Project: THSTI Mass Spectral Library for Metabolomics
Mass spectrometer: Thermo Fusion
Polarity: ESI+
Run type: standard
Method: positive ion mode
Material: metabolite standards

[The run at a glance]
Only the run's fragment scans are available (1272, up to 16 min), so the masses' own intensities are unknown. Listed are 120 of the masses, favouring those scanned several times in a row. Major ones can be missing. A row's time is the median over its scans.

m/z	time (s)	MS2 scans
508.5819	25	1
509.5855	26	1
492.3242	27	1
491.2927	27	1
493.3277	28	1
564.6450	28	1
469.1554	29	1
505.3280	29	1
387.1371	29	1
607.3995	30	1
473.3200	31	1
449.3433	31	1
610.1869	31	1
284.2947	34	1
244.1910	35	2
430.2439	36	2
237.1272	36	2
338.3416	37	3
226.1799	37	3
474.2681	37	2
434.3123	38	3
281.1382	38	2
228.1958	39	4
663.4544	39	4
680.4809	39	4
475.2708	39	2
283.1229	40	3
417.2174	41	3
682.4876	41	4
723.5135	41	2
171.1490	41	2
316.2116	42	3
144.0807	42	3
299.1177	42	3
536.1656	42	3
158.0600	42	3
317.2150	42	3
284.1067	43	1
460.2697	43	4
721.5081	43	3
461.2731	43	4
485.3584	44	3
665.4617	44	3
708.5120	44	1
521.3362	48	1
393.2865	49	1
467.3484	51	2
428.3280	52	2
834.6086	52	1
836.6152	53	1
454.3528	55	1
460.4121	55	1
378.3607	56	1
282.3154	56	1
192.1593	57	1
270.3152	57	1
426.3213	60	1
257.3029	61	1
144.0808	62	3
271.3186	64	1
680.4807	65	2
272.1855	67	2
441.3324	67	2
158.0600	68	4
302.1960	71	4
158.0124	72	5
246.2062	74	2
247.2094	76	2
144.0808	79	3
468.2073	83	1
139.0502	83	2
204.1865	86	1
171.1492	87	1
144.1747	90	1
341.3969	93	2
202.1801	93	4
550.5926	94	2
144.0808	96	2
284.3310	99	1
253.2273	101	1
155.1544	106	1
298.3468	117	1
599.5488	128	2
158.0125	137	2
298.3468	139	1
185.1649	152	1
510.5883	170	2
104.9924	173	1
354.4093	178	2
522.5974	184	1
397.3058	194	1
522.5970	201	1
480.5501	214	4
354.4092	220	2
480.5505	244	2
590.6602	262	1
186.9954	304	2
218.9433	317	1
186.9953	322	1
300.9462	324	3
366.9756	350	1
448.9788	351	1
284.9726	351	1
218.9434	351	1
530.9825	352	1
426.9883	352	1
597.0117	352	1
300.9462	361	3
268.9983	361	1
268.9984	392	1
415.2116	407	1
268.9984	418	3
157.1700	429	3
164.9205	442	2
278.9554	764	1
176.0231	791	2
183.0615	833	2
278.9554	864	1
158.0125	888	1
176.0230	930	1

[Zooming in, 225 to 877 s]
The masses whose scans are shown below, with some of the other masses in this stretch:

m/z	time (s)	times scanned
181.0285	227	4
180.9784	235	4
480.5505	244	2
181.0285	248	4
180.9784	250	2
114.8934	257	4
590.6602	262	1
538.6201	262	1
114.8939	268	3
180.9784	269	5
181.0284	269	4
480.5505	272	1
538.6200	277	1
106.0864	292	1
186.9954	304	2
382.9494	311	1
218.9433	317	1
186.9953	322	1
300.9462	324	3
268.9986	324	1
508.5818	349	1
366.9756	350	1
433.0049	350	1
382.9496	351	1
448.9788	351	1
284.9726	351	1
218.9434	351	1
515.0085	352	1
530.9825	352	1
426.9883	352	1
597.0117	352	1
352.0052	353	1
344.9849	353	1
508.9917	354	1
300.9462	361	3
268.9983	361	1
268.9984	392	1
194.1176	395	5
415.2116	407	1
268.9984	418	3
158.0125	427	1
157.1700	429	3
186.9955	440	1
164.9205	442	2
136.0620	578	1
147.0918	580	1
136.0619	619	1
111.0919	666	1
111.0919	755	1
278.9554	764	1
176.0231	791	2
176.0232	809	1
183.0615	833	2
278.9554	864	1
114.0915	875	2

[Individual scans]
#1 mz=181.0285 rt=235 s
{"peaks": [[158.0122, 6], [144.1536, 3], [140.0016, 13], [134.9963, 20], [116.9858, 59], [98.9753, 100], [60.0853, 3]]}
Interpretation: Likely calcium adduct ion: CaC6H9N2O2+. Estimated probability 0.89.

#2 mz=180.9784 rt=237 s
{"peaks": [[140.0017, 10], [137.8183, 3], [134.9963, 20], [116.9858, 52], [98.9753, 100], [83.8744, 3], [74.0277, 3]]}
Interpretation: Likely inorganic or metal-containing ion. Estimated probability 0.80.

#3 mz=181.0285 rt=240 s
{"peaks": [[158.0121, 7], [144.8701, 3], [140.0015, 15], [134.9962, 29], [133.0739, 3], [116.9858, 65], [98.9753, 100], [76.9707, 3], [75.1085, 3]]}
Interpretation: Likely calcium adduct ion: CaC6H9N2O2+. Estimated probability 0.89.

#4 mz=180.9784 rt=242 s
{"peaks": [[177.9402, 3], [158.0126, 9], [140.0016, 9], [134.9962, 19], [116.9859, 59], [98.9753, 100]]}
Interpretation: Likely inorganic or metal-containing ion. Estimated probability 0.80.

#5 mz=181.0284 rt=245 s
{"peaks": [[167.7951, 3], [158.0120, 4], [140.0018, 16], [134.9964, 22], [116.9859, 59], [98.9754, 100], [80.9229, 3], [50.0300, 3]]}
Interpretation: Likely calcium adduct ion: CaC6H9N2O2+. Estimated probability 0.89.

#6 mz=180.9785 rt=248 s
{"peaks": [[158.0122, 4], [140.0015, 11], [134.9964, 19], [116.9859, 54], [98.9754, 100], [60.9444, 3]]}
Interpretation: Likely inorganic or metal-containing ion. Estimated probability 0.80.

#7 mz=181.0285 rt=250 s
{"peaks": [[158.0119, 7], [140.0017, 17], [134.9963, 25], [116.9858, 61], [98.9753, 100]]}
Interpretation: Likely calcium adduct ion: CaC6H9N2O2+. Estimated probability 0.89.

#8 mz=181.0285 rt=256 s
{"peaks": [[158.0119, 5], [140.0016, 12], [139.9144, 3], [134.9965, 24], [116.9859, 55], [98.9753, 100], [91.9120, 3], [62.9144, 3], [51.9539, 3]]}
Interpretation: Likely calcium adduct ion: CaC6H9N2O2+. Estimated probability 0.89.

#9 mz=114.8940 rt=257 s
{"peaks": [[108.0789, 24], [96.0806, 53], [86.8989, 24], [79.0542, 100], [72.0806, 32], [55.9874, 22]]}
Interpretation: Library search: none. No formula scored well. Precursor loses CO to 86.8989.

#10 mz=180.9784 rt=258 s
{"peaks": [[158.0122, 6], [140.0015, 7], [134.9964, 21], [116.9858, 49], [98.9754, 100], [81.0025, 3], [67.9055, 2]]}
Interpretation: Likely inorganic or metal-containing ion. Estimated probability 0.80.

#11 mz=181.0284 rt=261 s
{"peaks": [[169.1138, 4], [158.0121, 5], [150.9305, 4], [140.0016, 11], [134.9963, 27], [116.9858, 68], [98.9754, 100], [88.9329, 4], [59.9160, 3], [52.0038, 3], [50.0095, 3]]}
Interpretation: Likely calcium adduct ion: CaC6H9N2O2+. Estimated probability 0.89.

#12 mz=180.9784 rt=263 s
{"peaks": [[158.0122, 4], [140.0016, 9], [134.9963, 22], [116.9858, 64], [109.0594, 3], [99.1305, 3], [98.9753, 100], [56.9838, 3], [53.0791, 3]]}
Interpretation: Likely inorganic or metal-containing ion. Estimated probability 0.80.

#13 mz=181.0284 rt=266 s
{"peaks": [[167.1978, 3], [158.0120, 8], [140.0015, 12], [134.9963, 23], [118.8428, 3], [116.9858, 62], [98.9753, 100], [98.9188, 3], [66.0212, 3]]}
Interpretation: Likely calcium adduct ion: CaC6H9N2O2+. Estimated probability 0.89.

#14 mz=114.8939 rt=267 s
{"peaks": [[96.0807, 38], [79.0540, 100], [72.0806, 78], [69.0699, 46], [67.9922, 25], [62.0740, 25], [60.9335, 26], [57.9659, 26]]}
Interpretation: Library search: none. No formula scored well.

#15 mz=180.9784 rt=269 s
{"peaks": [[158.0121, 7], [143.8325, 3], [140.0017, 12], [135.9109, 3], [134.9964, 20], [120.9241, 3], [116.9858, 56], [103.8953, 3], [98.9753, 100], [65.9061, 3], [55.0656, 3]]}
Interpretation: Likely inorganic or metal-containing ion. Estimated probability 0.80.

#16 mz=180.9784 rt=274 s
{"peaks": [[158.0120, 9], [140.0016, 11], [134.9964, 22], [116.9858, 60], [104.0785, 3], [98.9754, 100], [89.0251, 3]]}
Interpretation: Likely inorganic or metal-containing ion. Estimated probability 0.80.

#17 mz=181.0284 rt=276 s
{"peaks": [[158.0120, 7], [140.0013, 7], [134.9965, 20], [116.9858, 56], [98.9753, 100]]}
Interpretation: Likely calcium adduct ion: CaC6H9N2O2+. Estimated probability 0.89.

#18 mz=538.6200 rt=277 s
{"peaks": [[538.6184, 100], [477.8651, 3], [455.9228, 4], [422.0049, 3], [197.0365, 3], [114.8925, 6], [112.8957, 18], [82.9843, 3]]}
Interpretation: Likely inorganic or metal-containing ion. Estimated probability 0.65.

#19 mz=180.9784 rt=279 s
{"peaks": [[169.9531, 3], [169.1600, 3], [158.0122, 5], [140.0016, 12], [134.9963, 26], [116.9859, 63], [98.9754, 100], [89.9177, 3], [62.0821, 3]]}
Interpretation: Likely inorganic or metal-containing ion. Estimated probability 0.80.

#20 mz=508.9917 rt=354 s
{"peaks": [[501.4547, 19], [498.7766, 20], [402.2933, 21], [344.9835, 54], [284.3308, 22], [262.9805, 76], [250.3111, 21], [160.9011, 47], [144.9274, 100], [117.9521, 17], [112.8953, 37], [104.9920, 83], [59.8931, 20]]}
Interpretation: Likely inorganic or metal-containing ion. Estimated probability 0.65.

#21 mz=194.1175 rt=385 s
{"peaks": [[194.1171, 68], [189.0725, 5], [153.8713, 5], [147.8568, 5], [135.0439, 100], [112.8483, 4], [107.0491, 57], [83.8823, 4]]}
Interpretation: Composition C11H16NO2+; not identified further. Estimated probability 0.99.
Assigned peaks: 107.0491 C7H7O+ loss of C4H9NO; 135.0439 C8H7O2+ loss of C3H9N; 194.1171 precursor

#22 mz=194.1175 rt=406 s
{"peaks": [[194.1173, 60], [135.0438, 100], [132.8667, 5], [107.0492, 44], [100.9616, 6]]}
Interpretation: Composition C11H16NO2+; not identified further. Estimated probability 0.99.
Assigned peaks: 107.0492 C7H7O+ loss of C4H9NO; 135.0438 C8H7O2+ loss of C3H9N; 194.1173 precursor

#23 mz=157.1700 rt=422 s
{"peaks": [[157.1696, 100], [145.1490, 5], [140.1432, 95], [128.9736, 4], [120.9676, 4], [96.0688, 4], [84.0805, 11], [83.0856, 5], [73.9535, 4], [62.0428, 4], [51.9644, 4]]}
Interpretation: C9H21N2+; most likely C9H20N2 as [M+H]+. No structure assigned. Estimated probability 0.97.
Assigned peaks: 83.0856 C6H11+ loss of C3H10N2; 84.0805 C5H10N+ loss of C4H11N; 140.1432 C9H18N+ loss of NH3; 157.1696 precursor
Possible structures for C9H20N2 [M+H]+ (probability): 4-Amino-2,2,6,6-tetramethylpyridine, CC1(C)CC(N)CC(C)(C)N1 0.16; other 0.84

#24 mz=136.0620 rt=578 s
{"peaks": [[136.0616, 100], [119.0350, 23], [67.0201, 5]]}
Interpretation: Composition C5H6N5+; not identified further. Estimated probability 1.00.
Assigned peaks: 119.0350 C5H3N4+ loss of NH3; 136.0616 precursor

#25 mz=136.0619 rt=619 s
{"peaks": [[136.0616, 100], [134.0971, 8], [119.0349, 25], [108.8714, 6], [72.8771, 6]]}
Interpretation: Composition C5H6N5+; not identified further. Estimated probability 1.00.
Assigned peaks: 119.0349 C5H3N4+ loss of NH3; 136.0616 precursor

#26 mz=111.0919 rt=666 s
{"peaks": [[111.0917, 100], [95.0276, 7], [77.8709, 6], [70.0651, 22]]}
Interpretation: Composition C6H11N2+; not identified further. Estimated probability 0.98.
Assigned peaks: 70.0651 C4H8N+ loss of C2H3N; 111.0917 precursor

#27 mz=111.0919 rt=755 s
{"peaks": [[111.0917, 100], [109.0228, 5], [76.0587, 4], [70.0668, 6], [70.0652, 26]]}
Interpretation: Composition C6H11N2+; not identified further. Estimated probability 0.96.
Assigned peaks: 70.0652 C4H8N+ loss of C2H3N; 111.0917 precursor

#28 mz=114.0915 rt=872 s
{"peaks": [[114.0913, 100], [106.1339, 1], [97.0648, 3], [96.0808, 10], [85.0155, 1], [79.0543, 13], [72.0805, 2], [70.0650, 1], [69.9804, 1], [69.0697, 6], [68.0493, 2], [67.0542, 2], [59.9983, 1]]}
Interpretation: Tentatively Caprolactam, OC1=NCCCCC1 (C6H11NO, [M+H]+). Estimated probability 0.70.
Assigned peaks: 67.0542 C5H7+ loss of CH5NO; 68.0493 C4H6N+ loss of C2H6O; 69.0697 C5H9+ loss of CH3NO; 70.0650 C4H8N+ loss of C2H4O; 72.0805 C4H10N+ loss of C2H2O; 79.0543 C6H7+ loss of H2O + NH3; 96.0808 C6H10N+ loss of H2O; 97.0648 C6H9O+ loss of NH3; 114.0913 precursor
Possible structures for C6H11NO [M+H]+ (probability): Caprolactam, OC1=NCCCCC1 0.70; other 0.30

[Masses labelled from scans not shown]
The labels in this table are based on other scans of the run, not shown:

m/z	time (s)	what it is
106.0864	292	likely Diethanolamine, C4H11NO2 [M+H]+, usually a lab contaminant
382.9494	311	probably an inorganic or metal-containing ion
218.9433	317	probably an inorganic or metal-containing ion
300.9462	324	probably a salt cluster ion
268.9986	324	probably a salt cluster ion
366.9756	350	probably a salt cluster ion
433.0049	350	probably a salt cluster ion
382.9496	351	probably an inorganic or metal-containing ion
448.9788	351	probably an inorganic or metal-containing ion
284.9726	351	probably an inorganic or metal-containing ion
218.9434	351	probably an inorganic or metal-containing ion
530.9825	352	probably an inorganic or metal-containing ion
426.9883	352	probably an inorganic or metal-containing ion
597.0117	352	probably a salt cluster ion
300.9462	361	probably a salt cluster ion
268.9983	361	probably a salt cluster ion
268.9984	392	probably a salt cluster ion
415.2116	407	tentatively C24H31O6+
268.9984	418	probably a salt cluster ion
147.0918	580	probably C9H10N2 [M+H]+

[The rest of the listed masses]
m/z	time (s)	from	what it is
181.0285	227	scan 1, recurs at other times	probably a calcium adduct ion (perhaps background, or a peak's tail)
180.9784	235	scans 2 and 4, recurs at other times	probably an inorganic or metal-containing ion (perhaps background, or a peak's tail)
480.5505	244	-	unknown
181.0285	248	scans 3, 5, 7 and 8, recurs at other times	probably a calcium adduct ion (perhaps background, or a peak's tail)
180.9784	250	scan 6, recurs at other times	probably an inorganic or metal-containing ion (perhaps background, or a peak's tail)
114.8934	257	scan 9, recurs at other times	unknown (perhaps background, or a peak's tail)
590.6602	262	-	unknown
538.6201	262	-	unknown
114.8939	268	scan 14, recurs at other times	unknown (perhaps background, or a peak's tail)
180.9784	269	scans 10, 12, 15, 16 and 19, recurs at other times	probably an inorganic or metal-containing ion (perhaps background, or a peak's tail)
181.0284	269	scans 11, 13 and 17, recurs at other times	probably a calcium adduct ion (perhaps background, or a peak's tail)
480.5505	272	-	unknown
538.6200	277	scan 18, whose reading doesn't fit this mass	unknown
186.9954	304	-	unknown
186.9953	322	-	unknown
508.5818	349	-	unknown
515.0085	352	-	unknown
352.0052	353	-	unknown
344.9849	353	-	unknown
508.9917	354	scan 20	probably an inorganic or metal-containing ion
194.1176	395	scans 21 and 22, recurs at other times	C11H16NO2+ (perhaps background, or a peak's tail)
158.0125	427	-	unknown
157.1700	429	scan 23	probably C9H20N2 [M+H]+
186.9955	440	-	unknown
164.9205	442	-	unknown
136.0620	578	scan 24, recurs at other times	C5H6N5+ (perhaps background, or a peak's tail)
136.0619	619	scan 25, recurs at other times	C5H6N5+ (perhaps background, or a peak's tail)
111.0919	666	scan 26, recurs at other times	C6H11N2+ (perhaps background, or a peak's tail)
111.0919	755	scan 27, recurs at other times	C6H11N2+ (perhaps background, or a peak's tail)
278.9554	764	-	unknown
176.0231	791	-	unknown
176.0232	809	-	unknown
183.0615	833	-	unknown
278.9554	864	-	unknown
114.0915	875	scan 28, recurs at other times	tentatively Caprolactam, C6H11NO [M+H]+, usually a lab contaminant (perhaps background, or a peak's tail)